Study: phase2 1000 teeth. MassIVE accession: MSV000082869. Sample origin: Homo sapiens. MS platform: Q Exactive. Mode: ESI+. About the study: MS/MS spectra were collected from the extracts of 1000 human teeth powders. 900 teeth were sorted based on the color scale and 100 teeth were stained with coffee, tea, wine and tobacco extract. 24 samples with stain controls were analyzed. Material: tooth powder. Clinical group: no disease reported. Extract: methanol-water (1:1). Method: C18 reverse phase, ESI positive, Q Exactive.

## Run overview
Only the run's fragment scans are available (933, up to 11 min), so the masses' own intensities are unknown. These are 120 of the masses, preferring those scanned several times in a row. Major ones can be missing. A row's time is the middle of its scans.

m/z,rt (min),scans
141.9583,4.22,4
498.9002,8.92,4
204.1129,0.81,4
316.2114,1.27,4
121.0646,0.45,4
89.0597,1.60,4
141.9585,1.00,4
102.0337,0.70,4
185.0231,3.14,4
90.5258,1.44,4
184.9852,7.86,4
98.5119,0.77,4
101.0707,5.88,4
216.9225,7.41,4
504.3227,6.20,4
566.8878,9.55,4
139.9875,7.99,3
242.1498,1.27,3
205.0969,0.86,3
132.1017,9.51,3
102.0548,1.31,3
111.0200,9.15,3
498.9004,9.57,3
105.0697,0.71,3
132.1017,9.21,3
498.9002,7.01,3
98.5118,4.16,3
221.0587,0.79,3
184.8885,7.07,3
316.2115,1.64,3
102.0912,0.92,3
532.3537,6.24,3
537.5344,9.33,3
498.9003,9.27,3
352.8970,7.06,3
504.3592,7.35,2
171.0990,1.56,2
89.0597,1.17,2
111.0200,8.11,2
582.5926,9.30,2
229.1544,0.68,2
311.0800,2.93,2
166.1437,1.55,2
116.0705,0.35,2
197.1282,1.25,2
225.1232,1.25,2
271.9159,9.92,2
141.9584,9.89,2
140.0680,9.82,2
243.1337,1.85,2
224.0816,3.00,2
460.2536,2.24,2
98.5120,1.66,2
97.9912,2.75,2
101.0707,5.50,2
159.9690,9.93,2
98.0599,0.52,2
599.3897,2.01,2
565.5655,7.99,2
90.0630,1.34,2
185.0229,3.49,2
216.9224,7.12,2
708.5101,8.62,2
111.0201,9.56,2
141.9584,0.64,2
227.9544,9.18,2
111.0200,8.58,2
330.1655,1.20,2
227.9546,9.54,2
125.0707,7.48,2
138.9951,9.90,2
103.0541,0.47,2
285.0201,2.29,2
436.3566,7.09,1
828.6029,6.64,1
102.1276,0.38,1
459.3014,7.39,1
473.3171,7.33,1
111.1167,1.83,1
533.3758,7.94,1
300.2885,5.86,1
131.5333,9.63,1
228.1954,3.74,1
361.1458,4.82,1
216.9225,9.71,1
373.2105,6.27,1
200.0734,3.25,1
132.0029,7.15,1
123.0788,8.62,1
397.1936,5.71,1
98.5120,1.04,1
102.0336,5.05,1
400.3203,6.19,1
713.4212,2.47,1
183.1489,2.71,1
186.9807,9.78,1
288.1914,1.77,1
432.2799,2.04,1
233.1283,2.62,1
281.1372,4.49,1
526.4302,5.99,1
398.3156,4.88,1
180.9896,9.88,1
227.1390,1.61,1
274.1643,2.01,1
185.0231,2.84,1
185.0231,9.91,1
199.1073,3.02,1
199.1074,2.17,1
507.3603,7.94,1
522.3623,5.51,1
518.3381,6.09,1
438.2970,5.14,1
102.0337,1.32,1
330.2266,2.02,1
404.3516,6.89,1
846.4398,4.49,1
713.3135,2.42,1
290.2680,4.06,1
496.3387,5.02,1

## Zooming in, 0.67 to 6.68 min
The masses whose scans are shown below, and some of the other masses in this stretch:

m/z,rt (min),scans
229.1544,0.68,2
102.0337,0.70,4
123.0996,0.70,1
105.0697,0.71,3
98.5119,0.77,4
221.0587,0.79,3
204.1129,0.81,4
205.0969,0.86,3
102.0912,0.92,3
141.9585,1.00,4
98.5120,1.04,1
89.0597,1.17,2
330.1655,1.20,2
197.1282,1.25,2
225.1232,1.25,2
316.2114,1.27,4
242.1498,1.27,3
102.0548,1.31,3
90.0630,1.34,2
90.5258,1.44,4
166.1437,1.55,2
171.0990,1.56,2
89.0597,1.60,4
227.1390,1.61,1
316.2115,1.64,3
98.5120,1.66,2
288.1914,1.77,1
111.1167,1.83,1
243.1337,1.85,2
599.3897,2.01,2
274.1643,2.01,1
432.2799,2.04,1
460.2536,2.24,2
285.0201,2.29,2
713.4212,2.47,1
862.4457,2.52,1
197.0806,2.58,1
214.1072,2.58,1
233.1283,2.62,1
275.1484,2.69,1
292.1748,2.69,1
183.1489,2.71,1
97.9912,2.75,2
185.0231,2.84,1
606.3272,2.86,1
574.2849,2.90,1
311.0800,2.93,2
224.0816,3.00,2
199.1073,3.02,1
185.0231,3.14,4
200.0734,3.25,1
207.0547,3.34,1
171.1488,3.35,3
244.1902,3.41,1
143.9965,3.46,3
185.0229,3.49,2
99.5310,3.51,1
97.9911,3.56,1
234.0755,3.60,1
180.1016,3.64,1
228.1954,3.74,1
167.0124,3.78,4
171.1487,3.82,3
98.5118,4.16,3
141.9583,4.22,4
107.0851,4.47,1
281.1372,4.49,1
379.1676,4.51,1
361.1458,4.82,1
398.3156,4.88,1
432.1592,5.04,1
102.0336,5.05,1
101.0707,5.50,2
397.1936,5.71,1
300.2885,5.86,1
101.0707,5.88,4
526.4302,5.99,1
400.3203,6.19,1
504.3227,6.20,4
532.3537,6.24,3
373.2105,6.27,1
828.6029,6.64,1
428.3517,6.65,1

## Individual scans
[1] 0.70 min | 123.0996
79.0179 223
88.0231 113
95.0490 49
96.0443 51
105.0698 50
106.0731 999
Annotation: Composition C8H12N+; not identified further. The selected precursor is its M+1 isotope peak.

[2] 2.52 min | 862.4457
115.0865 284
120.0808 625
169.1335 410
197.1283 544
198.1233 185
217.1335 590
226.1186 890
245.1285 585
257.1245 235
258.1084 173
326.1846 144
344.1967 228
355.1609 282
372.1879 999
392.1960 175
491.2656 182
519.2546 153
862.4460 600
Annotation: C43H60N9O10+; most likely C43H59N9O10 as [M+H]+. No structure assigned. Confidence 0.94.
Candidates for C43H59N9O10 [M+H]+, with the chance of each:
  CC(C)C(N)C(=O)N1CCCC1C(=O)NC(Cc1ccccc1)C(=O)NC(Cc1ccccc1)C(=O)N1CCCC1C(=O)NC(CCC(N)=O)C(=O)NC(CCC(N)=O)C(=O)O (in silico) 0.21
  none of these 0.79
Peaks:
  m/z 115.0865 C5H11N2O+
  m/z 120.0808 C8H10N+
  m/z 169.1335 C9H17N2O+
  m/z 197.1283 C10H17N2O2+
  m/z 198.1233 C9H16N3O2+
  m/z 217.1335 C13H17N2O+
  m/z 226.1186 C10H16N3O3+
  m/z 245.1285 C14H17N2O2+
  m/z 257.1245 C10H17N4O4+
  m/z 258.1084 C10H16N3O5+
  m/z 326.1846 C17H22N6O+•
  m/z 344.1967 C19H26N3O3+
  m/z 355.1609 C15H23N4O6+
  m/z 392.1960 C23H26N3O3+
  m/z 519.2546 C24H35N6O7+
  m/z 862.4460 precursor

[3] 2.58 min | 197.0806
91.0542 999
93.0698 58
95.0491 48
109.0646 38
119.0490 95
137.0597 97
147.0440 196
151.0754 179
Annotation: Composition C10H13O4+; not identified further. Confidence 1.00.
Peaks:
  m/z 91.0542 C7H7+
  m/z 93.0698 C7H9+
  m/z 95.0491 C6H7O+
  m/z 119.0490 C8H7O+ (C2H6O3 lost)
  m/z 137.0597 C8H9O2+ (C2H4O2 lost)
  m/z 147.0440 C9H7O2+
  m/z 151.0754 C9H11O2+ (CH2O2 lost)

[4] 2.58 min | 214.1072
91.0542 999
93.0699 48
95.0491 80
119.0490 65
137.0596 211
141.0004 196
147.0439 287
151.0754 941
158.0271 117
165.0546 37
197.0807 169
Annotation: Composition C10H16NO4+; not identified further. Confidence 1.00.
Peaks:
  m/z 91.0542 C7H7+
  m/z 93.0699 C7H9+
  m/z 95.0491 C6H7O+
  m/z 119.0490 C8H7O+
  m/z 137.0596 C8H9O2+ (C2H7NO2 lost)
  m/z 147.0439 C9H7O2+
  m/z 151.0754 C9H11O2+ (CH5NO2 lost)
  m/z 197.0807 C10H13O4+ (NH3 lost)

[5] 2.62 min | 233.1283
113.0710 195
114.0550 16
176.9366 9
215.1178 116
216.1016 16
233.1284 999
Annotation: C13H17N2O2+; most likely C13H16N2O2 as [M+H]+. No structure assigned. Confidence 0.88.
Candidates for C13H16N2O2 [M+H]+, with the chance of each:
  1-methyl-3-(2-oxo-3-phenylpropyl)imidazolidin-2-one, CN1CCN(CC(=O)Cc2ccccc2)C1=O 0.12
  c1ccc(C2COC(C3=NCCN3)CO2)cc1 0.05
  none of these 0.83
Peaks:
  m/z 113.0710 C5H9N2O+
  m/z 114.0550 C5H8NO2+
  m/z 215.1178 C13H15N2O+ (H2O lost)
  m/z 216.1016 C13H14NO2+ (NH3 lost)
  m/z 233.1284 precursor

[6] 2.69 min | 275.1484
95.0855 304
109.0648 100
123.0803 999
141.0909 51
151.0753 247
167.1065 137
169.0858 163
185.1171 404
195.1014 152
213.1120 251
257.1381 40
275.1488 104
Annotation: Composition C13H23O6+; not identified further. Confidence 1.00.
Peaks:
  m/z 95.0855 C7H11+
  m/z 109.0648 C7H9O+
  m/z 123.0803 C8H11O+
  m/z 141.0909 C8H13O2+
  m/z 151.0753 C9H11O2+
  m/z 167.1065 C10H15O2+
  m/z 169.0858 C9H13O3+
  m/z 185.1171 C10H17O3+ (C3H6O3 lost)
  m/z 195.1014 C11H15O3+
  m/z 213.1120 C11H17O4+ (C2H6O2 lost)
  m/z 275.1488 precursor

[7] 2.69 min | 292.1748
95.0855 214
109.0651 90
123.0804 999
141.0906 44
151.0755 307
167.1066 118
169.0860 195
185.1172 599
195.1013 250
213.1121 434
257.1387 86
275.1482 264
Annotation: Composition C13H26NO6+; not identified further. Confidence 0.99.
Peaks:
  m/z 95.0855 C7H11+
  m/z 109.0651 C7H9O+
  m/z 123.0804 C8H11O+
  m/z 141.0906 C8H13O2+
  m/z 151.0755 C9H11O2+
  m/z 167.1066 C10H15O2+
  m/z 185.1172 C10H17O3+
  m/z 195.1013 C11H15O3+
  m/z 213.1121 C11H17O4+
  m/z 257.1387 C13H21O5+ (H2O + NH3 lost)
  m/z 275.1482 C13H23O6+ (NH3 lost)

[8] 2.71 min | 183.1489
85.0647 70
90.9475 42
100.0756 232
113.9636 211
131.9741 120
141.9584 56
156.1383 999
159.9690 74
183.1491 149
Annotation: C10H19N2O+; most likely C10H18N2O as [M+H]+. No structure assigned. Confidence 0.94.
Peaks:
  m/z 85.0647 C5H9O+ (C5H10N2 lost)
  m/z 100.0756 C5H10NO+ (C5H9N lost)
  m/z 156.1383 C9H18NO+ (HCN lost)
  m/z 183.1491 precursor

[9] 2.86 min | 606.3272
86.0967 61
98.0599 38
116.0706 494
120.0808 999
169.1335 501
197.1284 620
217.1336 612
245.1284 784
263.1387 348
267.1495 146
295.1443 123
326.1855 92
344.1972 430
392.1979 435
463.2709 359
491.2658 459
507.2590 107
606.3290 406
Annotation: C33H44N5O6+; most likely C33H43N5O6 as [M+H]+. No structure assigned. Confidence 1.00.
Candidates for C33H43N5O6 [M+H]+, with the chance of each:
  CC(C)C(N)C(=O)N1CCCC1C(=O)NC(Cc1ccccc1)C(=O)NC(Cc1ccccc1)C(=O)N1CCCC1C(=O)O (in silico) 0.22
  none of these 0.78
Peaks:
  m/z 86.0967 C5H12N+
  m/z 116.0706 C5H10NO2+
  m/z 120.0808 C8H10N+
  m/z 169.1335 C9H17N2O+
  m/z 197.1284 C10H17N2O2+
  m/z 217.1336 C13H17N2O+
  m/z 245.1284 C14H17N2O2+
  m/z 263.1387 C14H19N2O3+
  m/z 267.1495 C17H19N2O+
  m/z 295.1443 C18H19N2O2+
  m/z 326.1855 C19H24N3O2+
  m/z 344.1972 C19H26N3O3+
  m/z 463.2709 C27H35N4O3+
  m/z 491.2658 C28H35N4O4+
  m/z 507.2590 C28H35N4O5+ (C5H9NO lost)
  m/z 606.3290 precursor

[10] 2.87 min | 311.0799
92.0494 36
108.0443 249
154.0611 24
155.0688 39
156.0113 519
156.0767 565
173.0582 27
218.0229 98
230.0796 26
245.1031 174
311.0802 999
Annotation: C12H14N4O4S, seen as [M+H]+. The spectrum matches Sulfadimethoxine, COc1cc(NS(=O)(=O)c2ccc(N)cc2)nc(OC)n1 (MSI level 2).
Peaks:
  m/z 92.0494 C6H6N+ (piece *c1ccc(N)cc1)
  m/z 108.0443 C6H6NO+
  m/z 154.0611 C6H8N3O2+ (piece *Nc1cc(OC)nc(OC)n1)
  m/z 156.0113 C6H6NO2S+ (piece *S(=O)(=O)c1ccc(N)cc1)
  m/z 156.0767 C6H10N3O2+ (piece *Nc1cc(OC)nc(OC)n1)
  m/z 218.0229 C6H8N3O4S+ (piece *S(=O)(=O)Nc1cc(OC)nc(OC)n1)
  m/z 245.1031 C12H13N4O2+ (H2O2S lost)
  m/z 311.0802 precursor

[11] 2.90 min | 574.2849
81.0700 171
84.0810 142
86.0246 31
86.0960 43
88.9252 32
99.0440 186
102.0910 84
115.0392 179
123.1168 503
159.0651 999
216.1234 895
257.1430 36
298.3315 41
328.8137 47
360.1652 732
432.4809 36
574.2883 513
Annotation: Tentative composition C27H44NO12+. Confidence 0.78.
Peaks:
  m/z 81.0700 C6H9+
  m/z 84.0810 C5H10N+
  m/z 86.0960 C5H12N+
  m/z 99.0440 C5H7O2+
  m/z 102.0910 C5H12NO+
  m/z 115.0392 C5H7O3+
  m/z 123.1168 C9H15+
  m/z 159.0651 C7H11O4+
  m/z 216.1234 C10H18NO4+
  m/z 360.1652 C16H26NO8+
  m/z 574.2883 precursor

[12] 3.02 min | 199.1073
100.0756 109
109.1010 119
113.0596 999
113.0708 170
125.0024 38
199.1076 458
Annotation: C9H15N2O3+; most likely C9H14N2O3 as [M+H]+. No structure assigned. Confidence 0.70.
Peaks:
  m/z 100.0756 C5H10NO+ (C4H5NO2 lost)
  m/z 109.1010 C8H13+ (CH2N2O3 lost)
  m/z 113.0596 C6H9O2+ (C3H6N2O lost)
  m/z 113.0708 C5H9N2O+ (C4H6O2 lost)
  m/z 199.1076 precursor

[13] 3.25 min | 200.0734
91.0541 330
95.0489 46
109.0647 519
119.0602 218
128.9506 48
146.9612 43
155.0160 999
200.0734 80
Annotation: Composition C9H14NO2S+; not identified further. Confidence 1.00.
Peaks:
  m/z 91.0541 C7H7+
  m/z 95.0489 C6H7O+
  m/z 109.0647 C7H9O+ (C2H5NOS lost)
  m/z 155.0160 C7H7O2S+ (C2H7N lost)
  m/z 200.0734 precursor

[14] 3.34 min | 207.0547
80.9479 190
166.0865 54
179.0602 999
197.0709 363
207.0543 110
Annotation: [M+H-H2O]+ of C13H8N2O2, probably phenazine-1-carboxylic acid, O=C(O)c1cccc2nc3ccccc3nc12. Confidence 0.88.
Candidates for C13H8N2O2 [M+H-H2O]+, with the chance of each:
  phenazine-1-carboxylic acid, O=C(O)c1cccc2nc3ccccc3nc12 0.88
  none of these 0.12
Peaks:
  m/z 179.0602 C12H7N2+ (CO lost)
  m/z 207.0543 precursor

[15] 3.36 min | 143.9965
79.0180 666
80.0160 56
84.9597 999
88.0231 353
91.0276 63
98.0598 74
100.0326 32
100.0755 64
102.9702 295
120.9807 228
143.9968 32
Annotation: Reads as calcium adduct ion (CaC3H6NO3+). Confidence 0.58.

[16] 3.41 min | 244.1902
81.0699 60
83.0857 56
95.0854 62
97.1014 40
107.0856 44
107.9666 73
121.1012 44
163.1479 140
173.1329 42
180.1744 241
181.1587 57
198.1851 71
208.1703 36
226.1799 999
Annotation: C13H26NO3+; most likely C13H25NO3 as [M+H]+. No structure assigned. Confidence 0.98. Likely class: Fatty Acyls.
Candidates for C13H25NO3 [M+H]+, with the chance of each:
  13-amino-13-oxotridecanoic acid, NC(=O)CCCCCCCCCCCC(=O)O (in silico) 0.21
  none of these 0.79
Peaks:
  m/z 81.0699 C6H9+
  m/z 83.0857 C6H11+
  m/z 95.0854 C7H11+
  m/z 97.1014 C7H13+
  m/z 107.0856 C8H11+
  m/z 121.1012 C9H13+
  m/z 163.1479 C12H19+
  m/z 173.1329 C13H17+
  m/z 180.1744 C12H22N+ (CH2O2 + H2O lost)
  m/z 181.1587 C12H21O+ (CH5NO2 lost)
  m/z 198.1851 C12H24NO+ (CH2O2 lost)
  m/z 226.1799 C13H24NO2+ (H2O lost)

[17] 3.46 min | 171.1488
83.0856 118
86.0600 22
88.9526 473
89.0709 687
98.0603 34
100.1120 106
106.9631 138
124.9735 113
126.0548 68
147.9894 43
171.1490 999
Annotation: C9H19N2O+; most likely C9H18N2O as [M+H]+. No structure assigned. Confidence 0.95.
Candidates for C9H18N2O [M+H]+, with the chance of each:
  2-amino-N-cyclohexylpropanamide, CC(N)C(=O)NC1CCCCC1 0.14
  1-Cyclohexyl-3-ethylurea, CCNC(=O)NC1CCCCC1 0.06
  none of these 0.80
Peaks:
  m/z 83.0856 C6H11+ (C3H8N2O lost)
  m/z 89.0709 C3H9N2O+ (C6H10 lost)
  m/z 98.0603 C5H8NO+ (C4H11N lost)
  m/z 100.1120 C6H14N+ (C3H5NO lost)
  m/z 171.1490 precursor

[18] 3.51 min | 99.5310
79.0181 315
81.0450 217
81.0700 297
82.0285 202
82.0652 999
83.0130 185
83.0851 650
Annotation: Unknown.

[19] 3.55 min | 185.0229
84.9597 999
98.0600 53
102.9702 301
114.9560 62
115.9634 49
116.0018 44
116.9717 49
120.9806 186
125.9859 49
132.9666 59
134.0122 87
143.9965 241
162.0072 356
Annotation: Reads as calcium adduct ion (CaC5H9N2O3+). Confidence 0.93.

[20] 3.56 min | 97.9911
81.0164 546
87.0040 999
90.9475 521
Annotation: Reads as magnesium adduct ion (MgC2H4NS+). A better scan would help confirm this. Confidence 0.89.

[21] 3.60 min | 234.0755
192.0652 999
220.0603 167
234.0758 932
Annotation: C12H12NO4+; most likely C12H11NO4 as [M+H]+. No structure assigned. Confidence 0.86.
Peaks:
  m/z 192.0652 C10H10NO3+ (C2H2O lost)
  m/z 220.0603 C11H10NO4+ (CH2 lost)
  m/z 234.0758 precursor

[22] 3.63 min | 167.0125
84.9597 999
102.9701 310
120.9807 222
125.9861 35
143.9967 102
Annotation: Likely inorganic or metal-containing ion. Confidence 0.80.

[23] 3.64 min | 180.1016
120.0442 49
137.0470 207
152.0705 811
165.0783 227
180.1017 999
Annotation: Tentatively ethyl 4-(methylamino)benzoate, CCOC(=O)c1ccc(NC)cc1 (C10H13NO2, [M+H]+). Confidence 0.54. Likely class: Benzene and substituted derivatives.
Candidates for C10H13NO2 [M+H]+, with the chance of each:
  ethyl 4-(methylamino)benzoate, CCOC(=O)c1ccc(NC)cc1 0.54
  none of these 0.46
Peaks:
  m/z 120.0442 C7H6NO+ (C3H8O lost)
  m/z 137.0470 C7H7NO2+•
  m/z 152.0705 C8H10NO2+ (C2H4 lost)
  m/z 165.0783 C9H11NO2+•
  m/z 180.1017 precursor

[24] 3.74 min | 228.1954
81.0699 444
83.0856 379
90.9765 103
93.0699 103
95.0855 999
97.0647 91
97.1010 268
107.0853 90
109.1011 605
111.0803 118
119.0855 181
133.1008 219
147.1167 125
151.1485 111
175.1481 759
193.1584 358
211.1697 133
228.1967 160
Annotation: Composition C13H26NO2+; not identified further. Confidence 1.00.
Peaks:
  m/z 81.0699 C6H9+
  m/z 83.0856 C6H11+
  m/z 93.0699 C7H9+
  m/z 95.0855 C7H11+
  m/z 97.0647 C6H9O+
  m/z 97.1010 C7H13+
  m/z 107.0853 C8H11+
  m/z 109.1011 C8H13+
  m/z 111.0803 C7H11O+
  m/z 119.0855 C9H11+
  m/z 133.1008 C10H13+
  m/z 147.1167 C11H15+
  m/z 151.1485 C11H19+ (C2H7NO2 lost)
  m/z 175.1481 C13H19+ (2 H2O + NH3 lost)
  m/z 193.1584 C13H21O+ (H2O + NH3 lost)
  m/z 211.1697 C13H23O2+ (NH3 lost)
  m/z 228.1967 precursor

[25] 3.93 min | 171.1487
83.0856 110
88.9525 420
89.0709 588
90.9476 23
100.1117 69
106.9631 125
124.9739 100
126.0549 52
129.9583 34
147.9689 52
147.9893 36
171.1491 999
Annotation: C9H19N2O+; most likely C9H18N2O as [M+H]+. No structure assigned. Confidence 0.94.
Candidates for C9H18N2O [M+H]+, with the chance of each:
  2-amino-N-cyclohexylpropanamide, CC(N)C(=O)NC1CCCCC1 0.14
  1-Cyclohexyl-3-ethylurea, CCNC(=O)NC1CCCCC1 0.06
  none of these 0.80
Peaks:
  m/z 83.0856 C6H11+ (C3H8N2O lost)
  m/z 89.0709 C3H9N2O+ (C6H10 lost)
  m/z 100.1117 C6H14N+ (C3H5NO lost)
  m/z 171.1491 precursor

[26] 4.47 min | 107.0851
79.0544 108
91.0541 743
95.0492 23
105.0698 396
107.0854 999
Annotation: Composition C8H11+; not identified further. Confidence 1.00.
Candidates for C8H12O [M+H-H2O]+, with the chance of each:
  2,5-dimethylcyclohexa-2,4-dien-1-ol, CC1=CC=C(C)C(O)C1 0.07
  1,5-dimethylcyclohexa-2,4-dien-1-ol, CC1=CC=CC(C)(O)C1 0.06
  1,4-dimethylcyclohexa-2,4-dien-1-ol, CC1=CCC(C)(O)C=C1 0.05
  none of these 0.82
Peaks:
  m/z 79.0544 C6H7+ (C2H4 lost)
  m/z 91.0541 C7H7+ (CH4 lost)
  m/z 107.0854 precursor

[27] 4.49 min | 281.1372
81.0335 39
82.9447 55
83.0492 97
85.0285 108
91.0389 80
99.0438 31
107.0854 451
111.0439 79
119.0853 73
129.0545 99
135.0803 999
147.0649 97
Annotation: Composition C15H21O5+; not identified further. Confidence 0.99.
Candidates for C15H22O6 [M+H-H2O]+, with the chance of each:
  Cc1ccc(C2OC(CO)C(O)C(C(O)CO)O2)cc1C 0.09
  Cc1ccc(C2OCC(O)C(C(O)C(O)CO)O2)c(C)c1 0.05
  none of these 0.86
Peaks:
  m/z 83.0492 C5H7O+
  m/z 85.0285 C4H5O2+
  m/z 91.0389 C3H7O3+
  m/z 107.0854 C8H11+
  m/z 111.0439 C6H7O2+
  m/z 119.0853 C9H11+
  m/z 129.0545 C6H9O3+
  m/z 135.0803 C9H11O+
  m/z 147.0649 C6H11O4+

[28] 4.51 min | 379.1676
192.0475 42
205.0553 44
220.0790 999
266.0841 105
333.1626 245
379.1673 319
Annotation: C19H27N2O4S+; most likely C19H26N2O4S as [M+H]+. No structure assigned. Confidence 0.83.
Peaks:
  m/z 192.0475 C10H10NOS+
  m/z 220.0790 C12H14NOS+
  m/z 266.0841 C13H16NO3S+
  m/z 333.1626 C18H25N2O2S+ (CH2O2 lost)
  m/z 379.1673 precursor

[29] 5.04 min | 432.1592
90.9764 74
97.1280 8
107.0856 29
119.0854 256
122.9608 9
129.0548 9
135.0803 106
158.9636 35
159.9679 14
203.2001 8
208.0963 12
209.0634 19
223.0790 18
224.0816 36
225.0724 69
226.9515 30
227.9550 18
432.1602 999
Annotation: Low-mass fragments fit 135.0803 C9H11O+, 119.0854 C9H11+, 107.0856 C8H11+.

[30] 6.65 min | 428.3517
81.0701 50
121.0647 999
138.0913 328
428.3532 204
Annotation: Tentatively the lipid FA 20:2 amide of tyramine (C28H45NO2, [M+H]+). Confidence 0.55.
Peaks:
  m/z 81.0701 C6H9+
  m/z 121.0647 C8H9O+
  m/z 138.0913 C8H12NO+
  m/z 428.3532 precursor

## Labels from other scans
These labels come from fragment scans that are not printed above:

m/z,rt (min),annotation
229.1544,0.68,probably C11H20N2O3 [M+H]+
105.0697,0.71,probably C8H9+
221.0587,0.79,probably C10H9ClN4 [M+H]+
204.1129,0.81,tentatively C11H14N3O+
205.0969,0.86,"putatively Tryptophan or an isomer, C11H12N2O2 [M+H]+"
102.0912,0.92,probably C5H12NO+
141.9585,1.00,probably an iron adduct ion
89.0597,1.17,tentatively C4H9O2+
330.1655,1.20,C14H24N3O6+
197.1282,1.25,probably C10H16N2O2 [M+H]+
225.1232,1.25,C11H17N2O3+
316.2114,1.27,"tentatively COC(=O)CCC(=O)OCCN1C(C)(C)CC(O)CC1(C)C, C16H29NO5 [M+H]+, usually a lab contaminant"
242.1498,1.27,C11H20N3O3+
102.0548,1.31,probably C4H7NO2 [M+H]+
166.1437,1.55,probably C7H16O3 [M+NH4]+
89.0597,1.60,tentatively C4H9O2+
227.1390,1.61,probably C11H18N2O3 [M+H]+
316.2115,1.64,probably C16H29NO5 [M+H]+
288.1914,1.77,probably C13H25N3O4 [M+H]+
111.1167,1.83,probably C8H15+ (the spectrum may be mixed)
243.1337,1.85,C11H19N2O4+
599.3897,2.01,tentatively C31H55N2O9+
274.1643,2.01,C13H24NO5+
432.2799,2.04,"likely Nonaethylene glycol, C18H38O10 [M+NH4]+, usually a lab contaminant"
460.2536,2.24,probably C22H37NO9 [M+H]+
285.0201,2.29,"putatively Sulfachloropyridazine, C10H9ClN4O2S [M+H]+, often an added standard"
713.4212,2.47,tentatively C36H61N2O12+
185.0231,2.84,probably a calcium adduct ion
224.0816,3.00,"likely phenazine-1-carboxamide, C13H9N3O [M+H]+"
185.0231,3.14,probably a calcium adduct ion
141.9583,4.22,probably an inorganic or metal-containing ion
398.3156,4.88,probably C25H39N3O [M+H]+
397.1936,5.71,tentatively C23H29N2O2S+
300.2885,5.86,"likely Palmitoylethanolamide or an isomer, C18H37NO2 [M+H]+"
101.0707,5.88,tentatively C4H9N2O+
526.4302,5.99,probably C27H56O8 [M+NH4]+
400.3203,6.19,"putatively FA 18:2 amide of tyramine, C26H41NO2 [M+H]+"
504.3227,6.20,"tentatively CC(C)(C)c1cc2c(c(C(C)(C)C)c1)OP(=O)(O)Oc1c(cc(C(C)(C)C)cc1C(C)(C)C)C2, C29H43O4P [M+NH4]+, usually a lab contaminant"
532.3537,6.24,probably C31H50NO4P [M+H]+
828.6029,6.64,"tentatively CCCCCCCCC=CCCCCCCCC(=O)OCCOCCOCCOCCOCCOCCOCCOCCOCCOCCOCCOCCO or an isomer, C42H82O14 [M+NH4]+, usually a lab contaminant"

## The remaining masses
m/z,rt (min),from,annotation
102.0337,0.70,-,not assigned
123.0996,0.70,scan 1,perhaps an isotope peak of C8H12N+
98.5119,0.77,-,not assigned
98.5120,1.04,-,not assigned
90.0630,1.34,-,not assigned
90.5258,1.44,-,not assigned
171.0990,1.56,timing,probably [M+Na]+ of the molecule that gives 166.1437 (C7H16O3)
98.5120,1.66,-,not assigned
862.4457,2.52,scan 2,probably C43H59N9O10 [M+H]+
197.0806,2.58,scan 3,C10H13O4+
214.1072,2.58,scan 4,C10H16NO4+
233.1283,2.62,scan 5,probably C13H16N2O2 [M+H]+
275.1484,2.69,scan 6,C13H23O6+
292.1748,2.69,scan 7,C13H26NO6+
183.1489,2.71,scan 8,probably C10H18N2O [M+H]+
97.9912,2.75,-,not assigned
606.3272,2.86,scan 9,probably C33H43N5O6 [M+H]+
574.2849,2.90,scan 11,tentatively C27H44NO12+
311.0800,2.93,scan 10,"putatively Sulfadimethoxine, C12H14N4O4S [M+H]+, often an added standard"
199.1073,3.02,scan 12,probably C9H14N2O3 [M+H]+
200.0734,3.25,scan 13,C9H14NO2S+
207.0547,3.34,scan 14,"likely phenazine-1-carboxylic acid, C13H8N2O2 [M+H-H2O]+"
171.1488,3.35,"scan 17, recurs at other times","probably C9H18N2O [M+H]+ (perhaps background, or a peak's tail)"
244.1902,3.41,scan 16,probably C13H25NO3 [M+H]+
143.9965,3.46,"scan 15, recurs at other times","probably a calcium adduct ion (perhaps background, or a peak's tail)"
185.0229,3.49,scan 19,probably a calcium adduct ion
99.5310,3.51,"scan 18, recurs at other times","not assigned (perhaps background, or a peak's tail)"
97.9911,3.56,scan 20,probably a magnesium adduct ion
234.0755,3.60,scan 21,probably C12H11NO4 [M+H]+
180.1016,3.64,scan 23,"tentatively ethyl 4-(methylamino)benzoate, C10H13NO2 [M+H]+"
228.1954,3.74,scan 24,C13H26NO2+
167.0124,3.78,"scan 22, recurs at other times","probably an inorganic or metal-containing ion (perhaps background, or a peak's tail)"
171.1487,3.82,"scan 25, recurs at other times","probably C9H18N2O [M+H]+ (perhaps background, or a peak's tail)"
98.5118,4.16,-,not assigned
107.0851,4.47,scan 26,C8H11+
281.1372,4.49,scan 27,C15H21O5+
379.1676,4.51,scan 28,probably C19H26N2O4S [M+H]+
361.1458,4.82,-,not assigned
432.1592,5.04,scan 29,not assigned
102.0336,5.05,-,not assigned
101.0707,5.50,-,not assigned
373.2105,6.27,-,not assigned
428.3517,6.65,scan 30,"tentatively FA 20:2 amide of tyramine, C28H45NO2 [M+H]+"

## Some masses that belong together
- At 1.55 min, 2 masses probably come from one molecule, C7H16O3: 166.1437 [M+NH4]+ and 171.0990 [M+Na]+.